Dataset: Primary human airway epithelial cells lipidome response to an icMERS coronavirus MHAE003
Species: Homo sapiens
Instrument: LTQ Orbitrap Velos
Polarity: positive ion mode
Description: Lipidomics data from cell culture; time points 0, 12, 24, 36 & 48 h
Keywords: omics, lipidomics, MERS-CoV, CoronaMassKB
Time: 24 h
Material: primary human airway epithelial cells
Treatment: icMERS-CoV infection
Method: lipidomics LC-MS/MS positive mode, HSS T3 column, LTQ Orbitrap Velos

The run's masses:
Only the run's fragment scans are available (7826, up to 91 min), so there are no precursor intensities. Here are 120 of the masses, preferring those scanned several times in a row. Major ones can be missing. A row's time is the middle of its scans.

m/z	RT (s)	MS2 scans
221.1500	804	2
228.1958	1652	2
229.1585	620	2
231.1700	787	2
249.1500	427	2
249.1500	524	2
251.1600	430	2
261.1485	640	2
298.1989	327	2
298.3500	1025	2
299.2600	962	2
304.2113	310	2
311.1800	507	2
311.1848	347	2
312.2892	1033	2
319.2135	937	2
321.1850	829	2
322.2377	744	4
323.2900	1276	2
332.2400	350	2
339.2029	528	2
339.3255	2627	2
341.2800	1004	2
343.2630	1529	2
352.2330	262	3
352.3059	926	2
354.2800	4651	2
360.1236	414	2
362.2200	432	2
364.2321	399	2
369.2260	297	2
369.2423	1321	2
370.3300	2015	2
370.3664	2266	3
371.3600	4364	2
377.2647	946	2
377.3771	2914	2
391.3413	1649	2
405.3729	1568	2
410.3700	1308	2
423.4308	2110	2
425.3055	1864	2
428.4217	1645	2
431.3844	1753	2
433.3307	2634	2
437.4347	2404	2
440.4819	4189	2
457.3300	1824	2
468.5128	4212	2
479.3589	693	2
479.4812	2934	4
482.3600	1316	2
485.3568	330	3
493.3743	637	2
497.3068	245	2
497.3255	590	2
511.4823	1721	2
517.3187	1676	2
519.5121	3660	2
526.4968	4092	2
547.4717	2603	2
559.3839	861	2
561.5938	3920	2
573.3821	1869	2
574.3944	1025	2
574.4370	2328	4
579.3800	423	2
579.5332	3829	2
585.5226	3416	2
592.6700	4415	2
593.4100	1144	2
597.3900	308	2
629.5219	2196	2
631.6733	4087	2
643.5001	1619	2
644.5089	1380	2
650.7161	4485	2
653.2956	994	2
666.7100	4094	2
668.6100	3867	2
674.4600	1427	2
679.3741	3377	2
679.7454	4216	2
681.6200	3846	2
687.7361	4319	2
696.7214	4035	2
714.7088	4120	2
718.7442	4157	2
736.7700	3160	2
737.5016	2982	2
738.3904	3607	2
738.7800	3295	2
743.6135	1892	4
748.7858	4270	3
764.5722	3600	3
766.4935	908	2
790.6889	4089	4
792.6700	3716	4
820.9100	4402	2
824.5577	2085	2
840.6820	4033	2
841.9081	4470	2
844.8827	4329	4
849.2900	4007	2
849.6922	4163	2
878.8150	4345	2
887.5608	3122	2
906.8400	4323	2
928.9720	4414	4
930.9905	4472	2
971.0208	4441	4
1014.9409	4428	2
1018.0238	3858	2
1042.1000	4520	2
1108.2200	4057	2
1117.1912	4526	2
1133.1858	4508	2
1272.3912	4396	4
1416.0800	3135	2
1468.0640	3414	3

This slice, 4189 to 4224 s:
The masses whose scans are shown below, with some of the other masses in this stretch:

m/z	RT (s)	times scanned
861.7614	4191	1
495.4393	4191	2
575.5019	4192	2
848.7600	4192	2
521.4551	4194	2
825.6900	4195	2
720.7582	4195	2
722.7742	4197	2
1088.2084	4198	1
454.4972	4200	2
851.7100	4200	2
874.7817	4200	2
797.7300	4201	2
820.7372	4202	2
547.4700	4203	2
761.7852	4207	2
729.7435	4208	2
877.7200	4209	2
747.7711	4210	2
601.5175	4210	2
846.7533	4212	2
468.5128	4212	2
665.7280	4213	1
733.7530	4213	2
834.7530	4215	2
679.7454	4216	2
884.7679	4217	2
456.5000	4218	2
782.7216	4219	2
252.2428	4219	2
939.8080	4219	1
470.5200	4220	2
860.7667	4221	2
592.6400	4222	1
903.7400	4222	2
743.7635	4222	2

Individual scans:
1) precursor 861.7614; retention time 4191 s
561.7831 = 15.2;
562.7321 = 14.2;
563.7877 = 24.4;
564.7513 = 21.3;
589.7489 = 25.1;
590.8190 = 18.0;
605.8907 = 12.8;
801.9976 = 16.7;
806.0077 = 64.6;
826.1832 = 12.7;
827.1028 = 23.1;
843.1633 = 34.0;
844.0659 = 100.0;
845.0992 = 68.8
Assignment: Ion formula probably C53H101N2O6+. This ion alone may not settle the call.

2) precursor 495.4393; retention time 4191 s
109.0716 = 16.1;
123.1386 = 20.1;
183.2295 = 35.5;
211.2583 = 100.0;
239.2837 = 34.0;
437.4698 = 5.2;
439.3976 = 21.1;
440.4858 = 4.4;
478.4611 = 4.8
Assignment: Ion formula C31H59O4+; adduct and structure open. A better scan would help confirm this.

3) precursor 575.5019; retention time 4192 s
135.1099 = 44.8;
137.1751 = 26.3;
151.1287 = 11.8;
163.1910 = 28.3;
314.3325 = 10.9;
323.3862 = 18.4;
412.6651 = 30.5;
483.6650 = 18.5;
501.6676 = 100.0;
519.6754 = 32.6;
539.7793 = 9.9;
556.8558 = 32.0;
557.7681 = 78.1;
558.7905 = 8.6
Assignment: Likely inorganic or metal-containing ion. (p = 0.65)

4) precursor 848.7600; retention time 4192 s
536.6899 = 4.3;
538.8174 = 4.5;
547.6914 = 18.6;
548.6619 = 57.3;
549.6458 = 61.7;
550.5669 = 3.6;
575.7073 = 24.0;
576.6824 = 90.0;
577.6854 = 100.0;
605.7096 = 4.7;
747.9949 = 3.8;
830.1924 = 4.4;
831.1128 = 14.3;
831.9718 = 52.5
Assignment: Ion formula probably C53H100NO6+. What was isolated is the M+2 isotope of that ion.

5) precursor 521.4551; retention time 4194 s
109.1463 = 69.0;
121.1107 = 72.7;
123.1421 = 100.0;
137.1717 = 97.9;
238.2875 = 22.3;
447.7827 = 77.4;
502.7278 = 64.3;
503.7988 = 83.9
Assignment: Ion formula C33H61O4+; adduct and structure open. A better scan would help confirm this.

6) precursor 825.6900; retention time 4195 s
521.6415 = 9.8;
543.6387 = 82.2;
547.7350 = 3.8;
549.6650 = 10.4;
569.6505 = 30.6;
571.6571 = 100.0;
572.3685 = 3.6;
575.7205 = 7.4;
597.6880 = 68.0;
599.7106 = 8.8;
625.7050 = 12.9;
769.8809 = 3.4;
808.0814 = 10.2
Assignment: Ion formula probably C51H94NaO6+. A better scan would help confirm this.

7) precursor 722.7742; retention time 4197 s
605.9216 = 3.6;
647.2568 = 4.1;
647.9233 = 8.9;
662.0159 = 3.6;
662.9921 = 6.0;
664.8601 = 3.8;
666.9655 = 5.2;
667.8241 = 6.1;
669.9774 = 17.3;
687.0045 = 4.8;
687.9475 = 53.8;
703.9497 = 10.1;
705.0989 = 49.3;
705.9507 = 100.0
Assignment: Ion formula probably C48H100NO2+. A better scan would help confirm this. Some main peaks are unassigned, so the spectrum may be mixed.

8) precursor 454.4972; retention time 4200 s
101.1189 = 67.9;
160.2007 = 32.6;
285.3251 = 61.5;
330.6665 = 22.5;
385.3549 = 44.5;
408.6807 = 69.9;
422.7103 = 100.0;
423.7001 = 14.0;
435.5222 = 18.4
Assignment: Ion formula C30H64NO+; adduct and structure open. A better scan would help confirm this.

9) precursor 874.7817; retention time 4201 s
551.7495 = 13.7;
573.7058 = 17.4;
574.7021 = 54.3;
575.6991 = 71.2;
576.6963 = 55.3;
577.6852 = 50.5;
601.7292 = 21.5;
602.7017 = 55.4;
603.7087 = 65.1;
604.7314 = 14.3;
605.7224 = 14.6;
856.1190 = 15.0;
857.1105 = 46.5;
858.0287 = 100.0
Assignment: Ion formula probably C55H104NO6+. A better scan would help confirm this.

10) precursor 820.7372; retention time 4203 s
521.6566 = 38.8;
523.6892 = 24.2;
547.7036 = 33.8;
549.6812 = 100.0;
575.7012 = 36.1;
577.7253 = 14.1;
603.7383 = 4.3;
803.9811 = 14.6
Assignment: Ion formula C51H98NO6+; adduct and structure open. A better scan would help confirm this.

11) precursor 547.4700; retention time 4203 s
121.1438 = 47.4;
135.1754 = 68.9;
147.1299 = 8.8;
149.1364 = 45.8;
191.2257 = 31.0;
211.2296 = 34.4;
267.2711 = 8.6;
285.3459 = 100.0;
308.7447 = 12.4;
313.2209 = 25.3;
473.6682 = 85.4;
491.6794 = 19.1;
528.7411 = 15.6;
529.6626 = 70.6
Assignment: Ion formula C35H63O4+; adduct and structure open. A better scan would help confirm this.

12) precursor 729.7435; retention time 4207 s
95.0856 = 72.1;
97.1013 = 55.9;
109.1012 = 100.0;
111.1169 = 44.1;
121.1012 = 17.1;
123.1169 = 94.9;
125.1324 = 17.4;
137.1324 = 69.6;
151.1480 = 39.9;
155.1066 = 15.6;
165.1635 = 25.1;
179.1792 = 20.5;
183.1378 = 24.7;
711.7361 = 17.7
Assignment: Losses from the precursor: H2O to 711.7361. Ranked ion formulas (unconfirmed): C50H97O2+, score 0.82. The first would be C50H96O2 as [M+H]+. Under C50H97O2+: peaks explained: 711.7361 C50H95O+, 183.1378 C11H19O2+, 179.1792 C13H23+, 165.1635 C12H21+, 155.1066 C9H15O2+, 151.1480 C11H19+, 137.1324 C10H17+, 125.1324 C9H17+, 123.1169 C9H15+, 121.1012 C9H13+, 111.1169 C8H15+, 109.1012 C8H13+, 97.1013 C7H13+, 95.0856 C7H11+. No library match.

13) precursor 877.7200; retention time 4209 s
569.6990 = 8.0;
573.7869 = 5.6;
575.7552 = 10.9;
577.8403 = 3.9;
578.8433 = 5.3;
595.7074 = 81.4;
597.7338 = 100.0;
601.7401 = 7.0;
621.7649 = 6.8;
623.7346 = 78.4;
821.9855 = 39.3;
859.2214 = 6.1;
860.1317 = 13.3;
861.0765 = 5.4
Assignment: Ion formula C55H98NaO6+; adduct and structure open. A better scan would help confirm this.

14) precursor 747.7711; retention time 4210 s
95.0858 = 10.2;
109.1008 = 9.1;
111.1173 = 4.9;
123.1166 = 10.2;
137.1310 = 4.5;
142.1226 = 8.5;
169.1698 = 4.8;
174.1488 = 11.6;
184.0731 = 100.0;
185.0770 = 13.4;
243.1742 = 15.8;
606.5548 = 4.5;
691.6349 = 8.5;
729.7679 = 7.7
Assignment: By mass alone: 123.1166 C9H15+, 109.1008 C8H13+, 95.0858 C7H11+. No confident formula. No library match.

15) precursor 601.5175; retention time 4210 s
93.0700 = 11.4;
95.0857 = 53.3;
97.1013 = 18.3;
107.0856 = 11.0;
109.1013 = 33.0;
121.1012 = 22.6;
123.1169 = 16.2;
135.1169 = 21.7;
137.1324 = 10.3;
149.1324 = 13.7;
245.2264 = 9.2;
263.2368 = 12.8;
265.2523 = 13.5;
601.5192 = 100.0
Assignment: C39H69O4+; most likely C39H70O5 as [M+H-H2O]+. No structure assigned. (p = 0.85).
Fragment ions: 601.5192 precursor; 265.2523 C18H33O+; 263.2368 C18H31O+; 245.2264 C18H29+; 149.1324 C11H17+; 137.1324 C10H17+; 135.1169 C10H15+; 123.1169 C9H15+; 121.1012 C9H13+; 109.1013 C8H13+; 107.0856 C8H11+; 97.1013 C7H13+; 95.0857 C7H11+; 93.0700 C7H9+

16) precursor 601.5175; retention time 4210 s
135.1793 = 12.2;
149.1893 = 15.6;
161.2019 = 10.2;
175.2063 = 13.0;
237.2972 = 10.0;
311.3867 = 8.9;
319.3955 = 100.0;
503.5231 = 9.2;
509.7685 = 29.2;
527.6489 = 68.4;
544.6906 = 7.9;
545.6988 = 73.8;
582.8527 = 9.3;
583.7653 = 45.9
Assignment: Likely inorganic or metal-containing ion. (p = 0.65)

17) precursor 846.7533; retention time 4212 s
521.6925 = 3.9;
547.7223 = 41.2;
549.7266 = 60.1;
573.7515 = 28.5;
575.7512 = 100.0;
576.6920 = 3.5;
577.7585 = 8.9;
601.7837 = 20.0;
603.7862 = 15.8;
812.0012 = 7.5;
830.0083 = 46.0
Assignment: Ion formula C53H100NO6+; adduct and structure open. A better scan would help confirm this.

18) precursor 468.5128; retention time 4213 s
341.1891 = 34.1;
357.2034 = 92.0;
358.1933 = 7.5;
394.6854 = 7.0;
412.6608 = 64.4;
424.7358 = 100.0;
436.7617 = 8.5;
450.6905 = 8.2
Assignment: Ion formula C31H66NO+; adduct and structure open. A better scan would help confirm this.

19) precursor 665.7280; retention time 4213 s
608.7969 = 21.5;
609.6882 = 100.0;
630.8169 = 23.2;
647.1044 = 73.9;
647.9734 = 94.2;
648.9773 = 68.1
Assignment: Likely inorganic or metal-containing ion. (p = 0.65)

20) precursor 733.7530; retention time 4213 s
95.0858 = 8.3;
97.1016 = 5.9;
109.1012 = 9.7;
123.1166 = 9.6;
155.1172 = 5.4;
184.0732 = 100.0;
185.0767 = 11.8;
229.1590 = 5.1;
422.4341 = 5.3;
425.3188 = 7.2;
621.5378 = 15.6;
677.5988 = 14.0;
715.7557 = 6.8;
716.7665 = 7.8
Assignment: By mass alone: 123.1166 C9H15+, 109.1012 C8H13+, 97.1016 C7H13+, 95.0858 C7H11+. No confident formula. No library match.

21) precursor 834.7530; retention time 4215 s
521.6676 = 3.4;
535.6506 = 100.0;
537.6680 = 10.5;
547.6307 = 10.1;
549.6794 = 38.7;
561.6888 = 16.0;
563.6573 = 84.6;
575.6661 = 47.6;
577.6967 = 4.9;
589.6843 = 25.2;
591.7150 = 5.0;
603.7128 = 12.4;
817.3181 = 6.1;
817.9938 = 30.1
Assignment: Ion formula probably C52H100NO6+.

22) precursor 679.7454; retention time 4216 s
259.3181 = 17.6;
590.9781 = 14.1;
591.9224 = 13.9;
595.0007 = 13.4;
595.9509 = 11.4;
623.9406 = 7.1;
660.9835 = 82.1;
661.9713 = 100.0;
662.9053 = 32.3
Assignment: Likely inorganic or metal-containing ion. (p = 0.65)

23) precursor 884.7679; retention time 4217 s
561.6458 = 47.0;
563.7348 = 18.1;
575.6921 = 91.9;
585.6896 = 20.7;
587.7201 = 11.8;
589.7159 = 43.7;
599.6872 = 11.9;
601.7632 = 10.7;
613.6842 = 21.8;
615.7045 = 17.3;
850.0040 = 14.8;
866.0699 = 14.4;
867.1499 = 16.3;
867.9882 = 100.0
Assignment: Ion formula probably C56H102NO6+.

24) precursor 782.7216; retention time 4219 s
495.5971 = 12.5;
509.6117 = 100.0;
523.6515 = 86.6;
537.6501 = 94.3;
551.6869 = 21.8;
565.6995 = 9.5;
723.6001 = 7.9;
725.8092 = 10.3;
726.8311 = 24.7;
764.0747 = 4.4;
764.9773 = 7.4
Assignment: Ion formula probably C48H96NO6+.

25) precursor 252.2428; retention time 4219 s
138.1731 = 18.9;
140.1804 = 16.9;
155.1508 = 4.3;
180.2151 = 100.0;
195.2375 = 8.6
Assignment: Ion formula C15H30N3+; adduct and structure open. A better scan would help confirm this. Some main peaks are unassigned, so the spectrum may be mixed.

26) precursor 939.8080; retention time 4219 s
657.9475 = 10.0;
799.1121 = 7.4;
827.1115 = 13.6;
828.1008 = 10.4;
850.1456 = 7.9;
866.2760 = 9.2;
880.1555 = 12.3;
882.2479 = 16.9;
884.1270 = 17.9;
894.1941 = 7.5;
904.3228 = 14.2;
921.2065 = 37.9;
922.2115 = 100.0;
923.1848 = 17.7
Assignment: Ion formula probably C59H107N2O6+. This ion alone may not settle the call.

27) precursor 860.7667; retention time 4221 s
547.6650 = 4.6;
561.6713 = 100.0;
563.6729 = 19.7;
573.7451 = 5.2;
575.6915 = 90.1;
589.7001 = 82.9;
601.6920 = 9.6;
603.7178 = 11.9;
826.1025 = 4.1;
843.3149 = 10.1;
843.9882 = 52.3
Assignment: Ion formula C54H102NO6+; adduct and structure open. A better scan would help confirm this.

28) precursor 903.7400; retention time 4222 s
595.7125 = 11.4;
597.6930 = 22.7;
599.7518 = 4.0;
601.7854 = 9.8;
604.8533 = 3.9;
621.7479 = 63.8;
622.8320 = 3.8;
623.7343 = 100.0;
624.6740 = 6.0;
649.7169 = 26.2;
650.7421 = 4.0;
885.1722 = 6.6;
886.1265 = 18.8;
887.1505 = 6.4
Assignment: Ion formula C57H100NaO6+; adduct and structure open. A better scan would help confirm this.

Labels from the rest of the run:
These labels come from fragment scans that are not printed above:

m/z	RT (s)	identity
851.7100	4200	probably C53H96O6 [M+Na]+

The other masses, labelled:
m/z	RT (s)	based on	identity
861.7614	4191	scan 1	tentatively C53H101N2O6+
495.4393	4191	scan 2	probably C31H59O4+
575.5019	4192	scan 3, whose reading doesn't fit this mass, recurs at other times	unknown (perhaps background, or a peak's tail)
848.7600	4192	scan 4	perhaps an isotope peak of C53H100NO6+
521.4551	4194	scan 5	probably C33H61O4+
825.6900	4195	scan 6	tentatively C51H94NaO6+
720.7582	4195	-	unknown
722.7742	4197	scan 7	tentatively C48H100NO2+ (the spectrum may be mixed)
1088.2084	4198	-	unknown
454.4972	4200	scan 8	probably C30H64NO+
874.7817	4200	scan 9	tentatively C55H104NO6+
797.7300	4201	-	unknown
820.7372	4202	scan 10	probably C51H98NO6+
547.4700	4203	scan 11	probably C35H63O4+
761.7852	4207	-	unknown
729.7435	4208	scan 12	unknown
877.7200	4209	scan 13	probably C55H98NaO6+
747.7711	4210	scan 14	unknown
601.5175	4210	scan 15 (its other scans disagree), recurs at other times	probably C39H70O5 [M+H-H2O]+ (perhaps background, or a peak's tail)
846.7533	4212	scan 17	probably C53H100NO6+
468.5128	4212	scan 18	probably C31H66NO+
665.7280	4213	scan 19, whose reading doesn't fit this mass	unknown
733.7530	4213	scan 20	unknown
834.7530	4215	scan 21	tentatively C52H100NO6+
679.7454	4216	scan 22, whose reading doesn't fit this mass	unknown
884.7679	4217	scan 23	tentatively C56H102NO6+
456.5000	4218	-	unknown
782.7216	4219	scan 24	tentatively C48H96NO6+
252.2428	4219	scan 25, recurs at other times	probably C15H30N3+ (the spectrum may be mixed) (perhaps background, or a peak's tail)
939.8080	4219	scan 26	tentatively C59H107N2O6+
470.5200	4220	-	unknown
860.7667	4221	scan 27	probably C54H102NO6+
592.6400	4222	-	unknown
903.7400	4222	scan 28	probably C57H100NaO6+
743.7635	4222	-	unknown